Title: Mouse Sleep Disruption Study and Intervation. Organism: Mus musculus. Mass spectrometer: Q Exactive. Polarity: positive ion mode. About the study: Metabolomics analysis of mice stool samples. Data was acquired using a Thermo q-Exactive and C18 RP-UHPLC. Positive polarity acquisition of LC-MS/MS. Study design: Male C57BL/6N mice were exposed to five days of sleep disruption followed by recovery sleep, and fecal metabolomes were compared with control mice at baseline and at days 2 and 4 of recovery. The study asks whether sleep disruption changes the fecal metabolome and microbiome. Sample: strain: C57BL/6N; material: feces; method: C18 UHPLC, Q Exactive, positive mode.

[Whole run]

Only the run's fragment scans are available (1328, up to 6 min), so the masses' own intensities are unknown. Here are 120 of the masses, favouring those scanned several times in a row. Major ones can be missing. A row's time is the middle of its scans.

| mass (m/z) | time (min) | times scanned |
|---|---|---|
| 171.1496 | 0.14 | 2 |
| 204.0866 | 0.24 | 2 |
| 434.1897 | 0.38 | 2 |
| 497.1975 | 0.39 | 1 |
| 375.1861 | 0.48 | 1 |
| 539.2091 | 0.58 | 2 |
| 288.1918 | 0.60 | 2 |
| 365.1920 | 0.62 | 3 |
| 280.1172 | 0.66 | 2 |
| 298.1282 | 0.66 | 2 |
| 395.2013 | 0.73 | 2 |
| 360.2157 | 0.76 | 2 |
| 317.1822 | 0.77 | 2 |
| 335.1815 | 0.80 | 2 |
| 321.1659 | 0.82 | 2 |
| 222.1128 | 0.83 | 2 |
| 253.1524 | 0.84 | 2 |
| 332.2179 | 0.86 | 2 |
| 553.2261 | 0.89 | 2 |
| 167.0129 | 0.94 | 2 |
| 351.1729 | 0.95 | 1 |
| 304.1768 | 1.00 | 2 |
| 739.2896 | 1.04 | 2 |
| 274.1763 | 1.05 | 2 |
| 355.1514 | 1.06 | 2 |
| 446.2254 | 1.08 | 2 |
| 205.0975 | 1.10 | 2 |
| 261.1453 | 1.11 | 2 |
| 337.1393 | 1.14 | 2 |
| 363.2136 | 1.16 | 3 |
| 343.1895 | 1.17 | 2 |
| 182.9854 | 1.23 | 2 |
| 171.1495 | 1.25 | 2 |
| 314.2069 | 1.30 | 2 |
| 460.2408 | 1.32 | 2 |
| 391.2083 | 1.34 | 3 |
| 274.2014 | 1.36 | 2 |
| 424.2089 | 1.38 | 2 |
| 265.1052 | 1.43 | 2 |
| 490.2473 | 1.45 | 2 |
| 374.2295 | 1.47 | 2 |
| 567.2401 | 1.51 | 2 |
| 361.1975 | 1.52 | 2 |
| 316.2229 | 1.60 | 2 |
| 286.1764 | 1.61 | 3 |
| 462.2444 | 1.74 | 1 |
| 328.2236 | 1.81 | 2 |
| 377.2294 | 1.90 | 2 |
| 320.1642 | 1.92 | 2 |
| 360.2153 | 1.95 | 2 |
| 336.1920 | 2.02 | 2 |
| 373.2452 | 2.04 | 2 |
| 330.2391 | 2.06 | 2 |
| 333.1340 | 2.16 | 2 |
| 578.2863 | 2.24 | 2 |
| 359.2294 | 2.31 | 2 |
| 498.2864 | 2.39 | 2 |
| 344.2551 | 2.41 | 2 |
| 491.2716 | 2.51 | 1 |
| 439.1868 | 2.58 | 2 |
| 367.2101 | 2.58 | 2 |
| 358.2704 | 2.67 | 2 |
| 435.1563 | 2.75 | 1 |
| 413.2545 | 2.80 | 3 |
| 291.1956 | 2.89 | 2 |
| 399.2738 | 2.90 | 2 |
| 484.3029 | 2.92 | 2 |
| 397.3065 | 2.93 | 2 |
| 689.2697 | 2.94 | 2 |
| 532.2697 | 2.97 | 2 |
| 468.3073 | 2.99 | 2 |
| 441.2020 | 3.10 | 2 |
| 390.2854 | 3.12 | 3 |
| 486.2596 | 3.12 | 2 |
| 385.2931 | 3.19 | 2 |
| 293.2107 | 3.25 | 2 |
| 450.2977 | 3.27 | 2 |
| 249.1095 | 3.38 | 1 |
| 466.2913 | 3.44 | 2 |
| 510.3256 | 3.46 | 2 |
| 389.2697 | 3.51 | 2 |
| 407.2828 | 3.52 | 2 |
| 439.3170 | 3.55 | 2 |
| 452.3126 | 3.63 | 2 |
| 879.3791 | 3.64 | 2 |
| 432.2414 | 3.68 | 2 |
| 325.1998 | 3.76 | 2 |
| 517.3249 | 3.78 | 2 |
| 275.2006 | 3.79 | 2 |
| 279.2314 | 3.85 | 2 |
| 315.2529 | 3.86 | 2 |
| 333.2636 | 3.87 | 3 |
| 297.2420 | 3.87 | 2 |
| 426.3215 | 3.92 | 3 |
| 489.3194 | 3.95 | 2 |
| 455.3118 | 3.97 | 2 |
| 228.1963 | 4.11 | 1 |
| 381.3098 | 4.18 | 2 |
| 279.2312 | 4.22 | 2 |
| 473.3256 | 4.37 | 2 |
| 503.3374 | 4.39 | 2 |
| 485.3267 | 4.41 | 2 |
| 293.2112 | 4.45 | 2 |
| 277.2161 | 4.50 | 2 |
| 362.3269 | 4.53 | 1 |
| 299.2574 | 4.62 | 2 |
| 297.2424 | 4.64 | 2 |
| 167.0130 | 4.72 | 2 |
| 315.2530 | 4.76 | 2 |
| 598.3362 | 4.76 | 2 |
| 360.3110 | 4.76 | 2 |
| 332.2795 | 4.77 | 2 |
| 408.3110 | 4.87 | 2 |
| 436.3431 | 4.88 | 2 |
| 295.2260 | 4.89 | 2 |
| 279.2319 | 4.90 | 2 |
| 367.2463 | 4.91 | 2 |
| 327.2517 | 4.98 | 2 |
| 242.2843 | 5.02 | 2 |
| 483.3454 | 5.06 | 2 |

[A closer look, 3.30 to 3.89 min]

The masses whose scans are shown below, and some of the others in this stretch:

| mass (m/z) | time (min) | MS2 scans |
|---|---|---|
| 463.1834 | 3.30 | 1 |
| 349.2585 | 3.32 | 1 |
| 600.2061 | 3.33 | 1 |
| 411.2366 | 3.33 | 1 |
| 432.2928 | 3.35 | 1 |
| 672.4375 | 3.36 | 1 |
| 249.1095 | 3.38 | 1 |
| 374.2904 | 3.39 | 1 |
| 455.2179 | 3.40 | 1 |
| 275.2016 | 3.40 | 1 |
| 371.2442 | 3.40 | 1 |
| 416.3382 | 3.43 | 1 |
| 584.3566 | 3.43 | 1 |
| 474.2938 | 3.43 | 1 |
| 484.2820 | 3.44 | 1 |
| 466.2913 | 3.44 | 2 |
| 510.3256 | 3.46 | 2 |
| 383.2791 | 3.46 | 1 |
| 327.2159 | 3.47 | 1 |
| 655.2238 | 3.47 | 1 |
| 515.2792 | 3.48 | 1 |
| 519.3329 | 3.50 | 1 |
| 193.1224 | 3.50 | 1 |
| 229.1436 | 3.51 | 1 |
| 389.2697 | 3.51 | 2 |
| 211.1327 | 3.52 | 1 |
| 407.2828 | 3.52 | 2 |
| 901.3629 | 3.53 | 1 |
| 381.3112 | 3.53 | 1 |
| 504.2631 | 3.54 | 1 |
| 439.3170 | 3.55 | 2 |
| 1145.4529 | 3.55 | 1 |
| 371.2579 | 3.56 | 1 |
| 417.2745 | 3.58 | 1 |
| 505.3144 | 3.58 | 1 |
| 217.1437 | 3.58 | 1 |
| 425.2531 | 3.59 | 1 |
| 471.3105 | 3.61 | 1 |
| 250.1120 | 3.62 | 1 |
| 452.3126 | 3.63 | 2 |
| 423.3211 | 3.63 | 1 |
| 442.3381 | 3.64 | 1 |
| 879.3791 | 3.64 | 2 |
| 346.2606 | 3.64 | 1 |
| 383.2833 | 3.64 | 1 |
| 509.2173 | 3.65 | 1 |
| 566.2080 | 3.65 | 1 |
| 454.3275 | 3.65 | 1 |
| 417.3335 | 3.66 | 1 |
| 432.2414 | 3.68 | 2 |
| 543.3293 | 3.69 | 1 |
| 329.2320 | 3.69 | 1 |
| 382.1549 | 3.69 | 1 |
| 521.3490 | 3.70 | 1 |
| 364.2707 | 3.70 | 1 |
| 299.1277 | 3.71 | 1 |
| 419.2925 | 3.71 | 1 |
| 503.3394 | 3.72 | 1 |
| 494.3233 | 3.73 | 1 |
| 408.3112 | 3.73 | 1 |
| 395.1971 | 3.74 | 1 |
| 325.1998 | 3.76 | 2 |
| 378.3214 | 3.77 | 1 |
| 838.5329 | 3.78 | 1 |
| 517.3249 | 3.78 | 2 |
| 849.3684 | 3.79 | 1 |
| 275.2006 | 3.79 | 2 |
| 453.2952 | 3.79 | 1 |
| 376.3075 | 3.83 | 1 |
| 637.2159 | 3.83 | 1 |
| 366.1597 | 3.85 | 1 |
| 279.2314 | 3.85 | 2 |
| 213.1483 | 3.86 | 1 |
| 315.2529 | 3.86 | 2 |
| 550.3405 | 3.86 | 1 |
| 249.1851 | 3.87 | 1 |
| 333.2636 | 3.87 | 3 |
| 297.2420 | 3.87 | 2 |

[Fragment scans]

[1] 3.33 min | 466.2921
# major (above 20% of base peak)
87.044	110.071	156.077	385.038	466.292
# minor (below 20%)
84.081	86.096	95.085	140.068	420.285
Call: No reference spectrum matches. No formula scored well. By mass alone: 110.071 C5H8N3+, 95.085 C7H11+, 87.044 C4H7O2+, 86.096 C5H12N+, 84.081 C5H10N+. Possible markers: 110.071 (histidine immonium), 86.096 (leucine or isoleucine immonium), 84.081 (lysine or pipecolate immonium).

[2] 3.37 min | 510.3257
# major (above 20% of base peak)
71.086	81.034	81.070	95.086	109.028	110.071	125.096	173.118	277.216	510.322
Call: Best ion formula, uncertain: C24H48NO10+. This scan alone may not settle the call. Estimated probability 0.87.
Assigned peaks:
- 71.086 C5H11+
- 81.034 C5H5O+
- 81.070 C6H9+
- 95.086 C7H11+
- 109.028 C6H5O2+
- 125.096 C8H13O+
- 173.118 C9H17O3+
- 277.216 C18H29O2+
- 510.322 precursor

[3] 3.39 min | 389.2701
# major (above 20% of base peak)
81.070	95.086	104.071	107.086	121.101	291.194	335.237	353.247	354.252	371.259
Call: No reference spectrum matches. No formula scored well. Precursor loses H2O to 371.259, 3 H2O to 335.237. By mass alone: 121.101 C9H13+, 107.086 C8H11+, 104.071 C4H10NO2+, 95.086 C7H11+, 81.070 C6H9+.

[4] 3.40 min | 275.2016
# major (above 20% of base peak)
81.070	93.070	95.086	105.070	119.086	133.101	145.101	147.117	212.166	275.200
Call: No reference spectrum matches. No formula scored well. By mass alone: 147.117 C11H15+, 145.101 C11H13+, 133.101 C10H13+, 119.086 C9H11+, 105.070 C8H9+, 95.086 C7H11+, 93.070 C7H9+, 81.070 C6H9+.

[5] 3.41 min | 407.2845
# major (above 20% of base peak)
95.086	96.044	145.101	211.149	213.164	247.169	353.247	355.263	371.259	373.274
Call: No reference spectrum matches. No formula scored well. By mass alone: 145.101 C11H13+, 95.086 C7H11+.

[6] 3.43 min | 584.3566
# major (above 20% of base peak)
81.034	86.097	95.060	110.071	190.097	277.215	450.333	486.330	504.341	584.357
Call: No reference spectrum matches. No formula scored well. By mass alone: 95.060 C5H7N2+, 86.097 C5H12N+, 81.034 C5H5O+. Possible markers: 86.097 (leucine or isoleucine immonium).

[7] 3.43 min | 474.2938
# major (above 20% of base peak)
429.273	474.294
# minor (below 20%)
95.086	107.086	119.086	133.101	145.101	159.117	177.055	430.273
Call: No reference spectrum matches. No formula scored well. Precursor loses CH3NO to 429.273. By mass alone: 159.117 C12H15+, 145.101 C11H13+, 133.101 C10H13+, 119.086 C9H11+, 107.086 C8H11+, 95.086 C7H11+.

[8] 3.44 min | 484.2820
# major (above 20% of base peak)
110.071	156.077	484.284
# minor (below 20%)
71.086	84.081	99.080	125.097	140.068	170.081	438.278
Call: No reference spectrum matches. Tentative formulas, best first: C27H38N3O5+ 0.43. Precursor loses CH2O2 to 438.278. By mass alone: 125.097 C8H13O+, 84.081 C5H10N+, 71.086 C5H11+. Possible markers: 84.081 (lysine or pipecolate immonium).

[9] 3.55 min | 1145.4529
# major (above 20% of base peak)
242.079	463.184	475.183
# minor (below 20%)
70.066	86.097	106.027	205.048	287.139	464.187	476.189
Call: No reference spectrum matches. No formula scored well. By mass alone: 86.097 C5H12N+, 70.066 C4H8N+. Possible markers: 86.097 (leucine or isoleucine immonium).

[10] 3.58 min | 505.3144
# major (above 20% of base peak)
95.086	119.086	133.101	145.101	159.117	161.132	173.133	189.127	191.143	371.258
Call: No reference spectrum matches. No formula scored well. By mass alone: 173.133 C13H17+, 161.132 C12H17+, 159.117 C12H15+, 145.101 C11H13+, 133.101 C10H13+, 119.086 C9H11+, 95.086 C7H11+.

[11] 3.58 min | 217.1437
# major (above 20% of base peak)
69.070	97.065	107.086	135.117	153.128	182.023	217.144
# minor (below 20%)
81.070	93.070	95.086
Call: Likely Undecanedioic acid, O=C(O)CCCCCCCCCC(=O)O (C11H20O4, [M+H]+). Estimated probability 0.85.
Assigned peaks:
- 69.070 C5H9+ (loss of C6H12O4)
- 81.070 C6H9+ (loss of C5H12O4)
- 93.070 C7H9+
- 95.086 C7H11+ (loss of C4H10O4)
- 97.065 C6H9O+ (loss of C5H12O3)
- 107.086 C8H11+
- 135.117 C10H15+
- 153.128 C10H17O+ (loss of CH2O2 + H2O)
- 217.144 precursor
Structure candidates for C11H20O4 [M+H]+, most likely first:
- Undecanedioic acid, O=C(O)CCCCCCCCCC(=O)O, p=0.85
- none of these, p=0.15

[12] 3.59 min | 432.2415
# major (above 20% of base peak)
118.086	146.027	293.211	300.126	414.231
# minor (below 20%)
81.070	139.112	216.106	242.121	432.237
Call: Best ion formula, uncertain: C21H38NO6S+. This scan alone may not settle the call. Estimated probability 0.70.
Assigned peaks:
- 81.070 C6H9+
- 118.086 C5H12NO2+
- 139.112 C9H15O+
- 146.027 C5H8NO2S+
- 216.106 C10H18NO2S+
- 242.121 C12H20NO2S+ (loss of C9H18O4)
- 293.211 C18H29O3+ (loss of C3H9NO3S)
- 300.126 C14H22NO4S+ (loss of C7H16O2)
- 414.231 C21H36NO5S+ (loss of H2O)

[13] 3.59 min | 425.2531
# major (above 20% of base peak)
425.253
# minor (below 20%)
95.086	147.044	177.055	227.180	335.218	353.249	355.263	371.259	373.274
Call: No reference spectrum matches. No formula scored well. By mass alone: 95.086 C7H11+.

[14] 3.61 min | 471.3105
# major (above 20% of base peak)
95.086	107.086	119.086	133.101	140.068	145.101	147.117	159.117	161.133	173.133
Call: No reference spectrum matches. No formula scored well. By mass alone: 173.133 C13H17+, 161.133 C12H17+, 159.117 C12H15+, 147.117 C11H15+, 145.101 C11H13+, 133.101 C10H13+, 119.086 C9H11+, 107.086 C8H11+, 95.086 C7H11+.

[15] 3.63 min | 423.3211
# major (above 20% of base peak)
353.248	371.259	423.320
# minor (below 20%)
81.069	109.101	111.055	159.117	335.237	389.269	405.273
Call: Best ion formula, uncertain: C24H43N2O4+. Another ion of the same compound would help confirm this. Much of the strong signal is not assigned to this ion.

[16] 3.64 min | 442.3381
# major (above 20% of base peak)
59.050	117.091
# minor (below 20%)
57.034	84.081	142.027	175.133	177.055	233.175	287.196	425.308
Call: Likely PPG (7), CC(O)COC(C)COC(C)COC(C)COC(C)COC(C)COC(C)CO (C21H44O8, [M+NH4]+). Estimated probability 0.83.
Assigned peaks:
- 57.034 C3H5O+
- 59.050 C3H7O+
- 117.091 C6H13O2+
- 175.133 C9H19O3+
- 233.175 C12H25O4+
Structure candidates for C21H44O8 [M+NH4]+, most likely first:
- PPG (7), CC(O)COC(C)COC(C)COC(C)COC(C)COC(C)COC(C)CO, p=0.83
- CC(O)COCC(C)OCC(C)OCC(C)OCC(C)OCC(C)OCC(C)O, p=0.03
- none of these, p=0.14

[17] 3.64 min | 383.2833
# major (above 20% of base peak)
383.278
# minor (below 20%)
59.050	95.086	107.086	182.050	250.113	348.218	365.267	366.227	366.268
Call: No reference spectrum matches. No formula scored well. By mass alone: 107.086 C8H11+, 95.086 C7H11+, 59.050 C3H7O+.

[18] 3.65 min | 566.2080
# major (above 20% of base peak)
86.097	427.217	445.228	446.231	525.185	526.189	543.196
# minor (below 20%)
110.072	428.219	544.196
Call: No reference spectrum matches. No formula scored well. By mass alone: 86.097 C5H12N+. Possible markers: 86.097 (leucine or isoleucine immonium).

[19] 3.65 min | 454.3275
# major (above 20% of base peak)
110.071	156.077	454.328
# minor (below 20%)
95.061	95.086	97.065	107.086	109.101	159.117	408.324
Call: Best ion formula, uncertain: C24H44N3O5+. Another ion of the same compound would help confirm this. Estimated probability 0.57.
Assigned peaks:
- 95.061 C5H7N2+
- 95.086 C7H11+
- 97.065 C6H9O+
- 107.086 C8H11+
- 109.101 C8H13+
- 110.071 C5H8N3+
- 156.077 C6H10N3O2+
- 159.117 C12H15+
- 408.324 C23H42N3O3+ (loss of CH2O2)
- 454.328 precursor

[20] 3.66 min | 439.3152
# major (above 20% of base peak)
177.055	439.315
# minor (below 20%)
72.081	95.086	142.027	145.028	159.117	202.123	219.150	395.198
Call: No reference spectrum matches. No formula scored well. By mass alone: 159.117 C12H15+, 95.086 C7H11+, 72.081 C4H10N+.

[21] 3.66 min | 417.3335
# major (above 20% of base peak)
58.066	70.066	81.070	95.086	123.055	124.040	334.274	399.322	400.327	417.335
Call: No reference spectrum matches. Tentative formulas, best first: C22H45N2O5+ 0.85. The first would be C22H44N2O5 as [M+H]+. If C22H45N2O5+: assigned product ions: 399.322 C22H43N2O4+, 334.274 C21H36NO2+, 124.040 C6H6NO2+, 123.055 C6H7N2O+, 95.086 C7H11+, 81.070 C6H9+, 70.066 C4H8N+, 58.066 C3H8N+. Precursor loses H2O to 399.322.

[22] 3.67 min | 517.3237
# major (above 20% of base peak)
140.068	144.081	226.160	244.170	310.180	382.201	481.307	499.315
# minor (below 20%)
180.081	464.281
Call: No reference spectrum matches. No formula scored well. Precursor loses H2O to 499.315. By mass alone: 144.081 C10H10N+.

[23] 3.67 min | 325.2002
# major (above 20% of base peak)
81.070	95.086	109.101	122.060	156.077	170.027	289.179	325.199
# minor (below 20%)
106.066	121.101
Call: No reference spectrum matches. No formula scored well. Precursor loses 2 H2O to 289.179. By mass alone: 121.101 C9H13+, 109.101 C8H13+, 106.066 C7H8N+, 95.086 C7H11+, 81.070 C6H9+.

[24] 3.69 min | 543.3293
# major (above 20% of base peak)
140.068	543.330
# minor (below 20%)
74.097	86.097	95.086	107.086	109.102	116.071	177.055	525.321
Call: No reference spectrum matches. No formula scored well. Precursor loses H2O to 525.321. By mass alone: 86.097 C5H12N+.

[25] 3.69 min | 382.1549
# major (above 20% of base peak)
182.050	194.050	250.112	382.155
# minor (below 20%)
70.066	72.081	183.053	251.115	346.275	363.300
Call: Likely CSc1nc(NCC=C(C)C)c2ncn(C3OC(CO)C(O)C3O)c2n1 (C16H23N5O4S, [M+H]+). Estimated probability 0.74.
Assigned peaks:
- 72.081 C4H10N+
- 182.050 C6H8N5S+
- 194.050 C7H8N5S+ (loss of C9H16O4)
- 250.112 C11H16N5S+ (piece *n1cnc2c(NCC=C(C)C)nc(SC)nc21)
- 382.155 precursor
Structure candidates for C16H23N5O4S [M+H]+, most likely first:
- CSc1nc(NCC=C(C)C)c2ncn(C3OC(CO)C(O)C3O)c2n1, p=0.74
- none of these, p=0.26

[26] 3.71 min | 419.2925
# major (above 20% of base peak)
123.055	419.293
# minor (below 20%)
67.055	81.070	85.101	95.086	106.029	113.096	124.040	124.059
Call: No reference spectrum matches. Tentative formulas, best first: C24H39N2O4+ 0.21. By mass alone: 85.101 C6H13+, 81.070 C6H9+.

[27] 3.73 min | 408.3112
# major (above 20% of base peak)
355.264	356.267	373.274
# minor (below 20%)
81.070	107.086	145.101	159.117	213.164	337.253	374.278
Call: Tentatively 7alpha-hydroxy-3-oxo-5beta-cholan-24-oate, CC(CCC(=O)O)C1CCC2C3C(O)CC4CC(=O)CCC4(C)C3CCC12C or a related isomer (C24H38O4, [M+NH4]+). Estimated probability 0.69.
Assigned peaks:
- 81.070 C6H9+
- 107.086 C8H11+
- 145.101 C11H13+
- 159.117 C12H15+
- 213.164 C16H21+
- 337.253 C24H33O+
- 355.264 C24H35O2+ (loss of 2 H2O + NH3)
- 373.274 C24H37O3+ (loss of H2O + NH3)

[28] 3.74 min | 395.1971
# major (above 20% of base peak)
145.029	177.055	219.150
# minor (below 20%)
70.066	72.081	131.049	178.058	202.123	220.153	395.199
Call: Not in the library, but it fragments like Diferuloyl putrescine (COc1cc(C=CC(=O)NCCCCNC(=O)C=Cc2ccc(O)c(OC)c2)ccc1O) offset by -46.0055 = -CH2O2. That gives C23H26N2O4 ([M+H]+). Treat the relationship as a lead only.
Assigned peaks:
- 131.049 C9H7O+
- 145.029 C9H5O2+
- 177.055 C10H9O3+
- 202.123 C13H16NO+ (loss of C10H11NO3)
- 219.150 C13H19N2O+ (loss of C10H8O3)
- 395.199 precursor

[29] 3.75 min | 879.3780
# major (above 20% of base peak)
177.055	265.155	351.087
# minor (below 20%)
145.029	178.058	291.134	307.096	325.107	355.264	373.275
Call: Best ion formula, uncertain: C48H55N4O12+. Estimated probability 0.89.
Assigned peaks:
- 145.029 C9H5O2+
- 177.055 C10H9O3+
- 265.155 C14H21N2O3+
- 291.134 C15H19N2O4+
- 355.264 C24H35O2+
- 373.275 C24H37O3+

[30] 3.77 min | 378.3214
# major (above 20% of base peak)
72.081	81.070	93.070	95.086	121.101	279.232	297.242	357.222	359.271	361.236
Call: Best ion formula, uncertain: C20H44NO5+. Estimated probability 0.78.
Assigned peaks:
- 81.070 C6H9+
- 93.070 C7H9+
- 95.086 C7H11+
- 121.101 C9H13+
- 279.232 C18H31O2+
- 297.242 C18H33O3+

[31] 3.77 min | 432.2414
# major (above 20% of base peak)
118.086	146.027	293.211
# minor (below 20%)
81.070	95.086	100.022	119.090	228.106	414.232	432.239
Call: Likely formula C21H37NO6S ([M+H]+, ion C21H38NO6S+). This scan alone may not settle the call. Estimated probability 0.70.
Assigned peaks:
- 81.070 C6H9+
- 95.086 C7H11+
- 100.022 C4H6NS+
- 118.086 C5H12NO2+
- 146.027 C5H8NO2S+
- 228.106 C11H18NO2S+
- 293.211 C18H29O3+ (loss of C3H9NO3S)
- 414.232 C21H36NO5S+ (loss of H2O)
- 432.239 precursor

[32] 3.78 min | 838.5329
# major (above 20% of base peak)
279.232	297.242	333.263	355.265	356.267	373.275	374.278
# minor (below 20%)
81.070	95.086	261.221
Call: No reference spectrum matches. No formula scored well. By mass alone: 95.086 C7H11+, 81.070 C6H9+.

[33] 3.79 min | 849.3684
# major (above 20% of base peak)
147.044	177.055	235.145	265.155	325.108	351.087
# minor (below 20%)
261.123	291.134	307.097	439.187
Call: Best ion formula, uncertain: C47H53N4O11+. Estimated probability 0.77.
Assigned peaks:
- 147.044 C9H7O2+
- 177.055 C10H9O3+
- 235.145 C13H19N2O2+
- 261.123 C14H17N2O3+
- 265.155 C14H21N2O3+
- 291.134 C15H19N2O4+
- 439.187 C24H27N2O6+

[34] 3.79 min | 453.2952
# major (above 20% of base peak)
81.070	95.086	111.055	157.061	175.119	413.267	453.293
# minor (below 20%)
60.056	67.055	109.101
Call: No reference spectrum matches. No formula scored well. By mass alone: 111.055 C5H7N2O+, 109.101 C8H13+, 95.086 C7H11+, 81.070 C6H9+, 67.055 C5H7+.

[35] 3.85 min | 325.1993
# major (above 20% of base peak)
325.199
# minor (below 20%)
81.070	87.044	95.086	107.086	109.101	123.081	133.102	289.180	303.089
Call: Ion formula C18H29O5+; adduct and structure open. This scan alone may not settle the call. Estimated probability 0.94.
Assigned peaks:
- 81.070 C6H9+
- 87.044 C4H7O2+
- 95.086 C7H11+
- 107.086 C8H11+
- 109.101 C8H13+
- 123.081 C8H11O+
- 133.102 C10H13+ (loss of C8H16O5)
- 289.180 C18H25O3+ (loss of 2 H2O)
- 325.199 precursor

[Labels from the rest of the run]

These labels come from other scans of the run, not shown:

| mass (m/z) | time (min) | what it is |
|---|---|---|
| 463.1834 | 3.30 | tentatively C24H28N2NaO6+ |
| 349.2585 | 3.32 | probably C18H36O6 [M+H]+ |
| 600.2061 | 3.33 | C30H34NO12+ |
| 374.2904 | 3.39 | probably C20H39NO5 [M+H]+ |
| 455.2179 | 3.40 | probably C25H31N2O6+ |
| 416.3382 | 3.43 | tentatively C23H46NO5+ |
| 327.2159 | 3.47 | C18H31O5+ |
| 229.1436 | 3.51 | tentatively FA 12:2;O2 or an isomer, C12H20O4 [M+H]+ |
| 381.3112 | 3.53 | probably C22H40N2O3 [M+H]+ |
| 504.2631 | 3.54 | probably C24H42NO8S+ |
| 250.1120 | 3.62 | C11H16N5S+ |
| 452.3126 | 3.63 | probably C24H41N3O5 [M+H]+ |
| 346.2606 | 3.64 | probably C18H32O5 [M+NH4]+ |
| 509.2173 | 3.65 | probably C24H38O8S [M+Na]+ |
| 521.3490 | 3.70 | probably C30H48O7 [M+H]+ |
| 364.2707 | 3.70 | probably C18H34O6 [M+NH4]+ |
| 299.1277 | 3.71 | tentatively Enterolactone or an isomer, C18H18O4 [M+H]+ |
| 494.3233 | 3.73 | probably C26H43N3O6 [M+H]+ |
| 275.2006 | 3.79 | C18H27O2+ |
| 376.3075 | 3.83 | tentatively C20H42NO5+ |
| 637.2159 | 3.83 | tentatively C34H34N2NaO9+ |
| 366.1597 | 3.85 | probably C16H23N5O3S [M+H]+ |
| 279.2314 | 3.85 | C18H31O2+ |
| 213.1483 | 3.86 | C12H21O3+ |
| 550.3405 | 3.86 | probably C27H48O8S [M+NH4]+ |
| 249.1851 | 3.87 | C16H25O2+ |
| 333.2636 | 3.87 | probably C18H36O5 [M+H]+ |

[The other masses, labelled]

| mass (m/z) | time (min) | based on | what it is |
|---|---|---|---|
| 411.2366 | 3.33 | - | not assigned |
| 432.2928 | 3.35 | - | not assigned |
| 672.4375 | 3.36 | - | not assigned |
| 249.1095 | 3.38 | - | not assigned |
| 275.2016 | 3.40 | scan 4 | not assigned |
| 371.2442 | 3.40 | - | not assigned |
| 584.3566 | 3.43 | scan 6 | not assigned |
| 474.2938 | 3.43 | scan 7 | not assigned |
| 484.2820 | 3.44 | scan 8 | not assigned |
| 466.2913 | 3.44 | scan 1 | not assigned |
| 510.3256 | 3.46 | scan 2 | tentatively C24H48NO10+ |
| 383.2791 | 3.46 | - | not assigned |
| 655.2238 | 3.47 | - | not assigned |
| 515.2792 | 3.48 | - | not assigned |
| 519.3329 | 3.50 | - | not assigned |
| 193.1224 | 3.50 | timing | probably [M+H-2H2O]+ of the molecule that gives 229.1436 (tentatively FA 12:2;O2 or an isomer) |
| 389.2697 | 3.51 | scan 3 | not assigned |
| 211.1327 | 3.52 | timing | probably [M+H-H2O]+ of the molecule that gives 229.1436 (tentatively FA 12:2;O2 or an isomer) |
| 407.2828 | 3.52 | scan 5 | not assigned |
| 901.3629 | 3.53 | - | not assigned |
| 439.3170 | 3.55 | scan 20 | not assigned |
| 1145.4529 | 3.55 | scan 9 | not assigned |
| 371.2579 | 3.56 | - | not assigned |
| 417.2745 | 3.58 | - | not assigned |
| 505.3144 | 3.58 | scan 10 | not assigned |
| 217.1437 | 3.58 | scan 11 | likely Undecanedioic acid, C11H20O4 [M+H]+ |
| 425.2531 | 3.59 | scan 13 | not assigned |
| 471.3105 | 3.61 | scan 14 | not assigned |
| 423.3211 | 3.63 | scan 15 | tentatively C24H43N2O4+ (the spectrum may be mixed) |
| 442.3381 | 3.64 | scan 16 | likely PPG (7), C21H44O8 [M+NH4]+, usually a lab contaminant |
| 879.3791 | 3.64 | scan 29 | tentatively C48H55N4O12+ |
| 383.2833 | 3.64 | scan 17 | not assigned |
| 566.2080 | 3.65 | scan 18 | not assigned |
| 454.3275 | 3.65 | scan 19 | tentatively C24H44N3O5+ |
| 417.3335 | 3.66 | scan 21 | not assigned |
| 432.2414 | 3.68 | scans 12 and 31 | probably C21H37NO6S [M+H]+ |
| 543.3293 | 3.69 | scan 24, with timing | probably [M+Na]+ of the molecule that gives 521.3490 (C30H48O7) |
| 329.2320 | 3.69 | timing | probably [M+H-H2O]+ of the molecule that gives 364.2707 (C18H34O6) |
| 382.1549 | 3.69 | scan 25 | likely CSc1nc(NCC=C(C)C)c2ncn(C3OC(CO)C(O)C3O)c2n1, C16H23N5O4S [M+H]+ |
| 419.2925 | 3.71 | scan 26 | not assigned |
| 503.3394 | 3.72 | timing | probably [M+H-H2O]+ of the molecule that gives 521.3490 (C30H48O7) |
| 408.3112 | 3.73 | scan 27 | tentatively 7alpha-hydroxy-3-oxo-5beta-cholan-24-oate or an isomer, C24H38O4 [M+NH4]+ |
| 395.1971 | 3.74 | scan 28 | probably C23H26N2O4 [M+H]+ |
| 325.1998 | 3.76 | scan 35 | probably C18H29O5+ |
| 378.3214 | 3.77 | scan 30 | tentatively C20H44NO5+ |
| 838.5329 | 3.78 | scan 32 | not assigned |
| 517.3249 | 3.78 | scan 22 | not assigned |
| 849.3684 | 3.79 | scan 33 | tentatively C47H53N4O11+ |
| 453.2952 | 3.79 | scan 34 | not assigned |
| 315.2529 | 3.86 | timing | probably [M+H-H2O]+ of the molecule that gives 333.2636 (C18H36O5) |
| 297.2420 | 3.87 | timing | probably [M+H-2H2O]+ of the molecule that gives 333.2636 (C18H36O5) |

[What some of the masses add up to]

- At 3.51 min, 3 masses probably come from one molecule, tentatively FA 12:2;O2 or an isomer (C12H20O4): 229.1436 [M+H]+, 211.1327 [M+H-H2O]+ and 193.1224 [M+H-2H2O]+.
- At 3.70 min, 3 masses probably come from one molecule, C30H48O7: 521.3490 [M+H]+, 543.3293 [M+Na]+ and 503.3394 [M+H-H2O]+.
- At 3.70 min, 2 masses probably come from one molecule, C18H34O6: 364.2707 [M+NH4]+ and 329.2320 [M+H-H2O]+.
- At 3.87 min, 3 masses probably come from one molecule, C18H36O5: 333.2636 [M+H]+, 315.2529 [M+H-H2O]+ and 297.2420 [M+H-2H2O]+.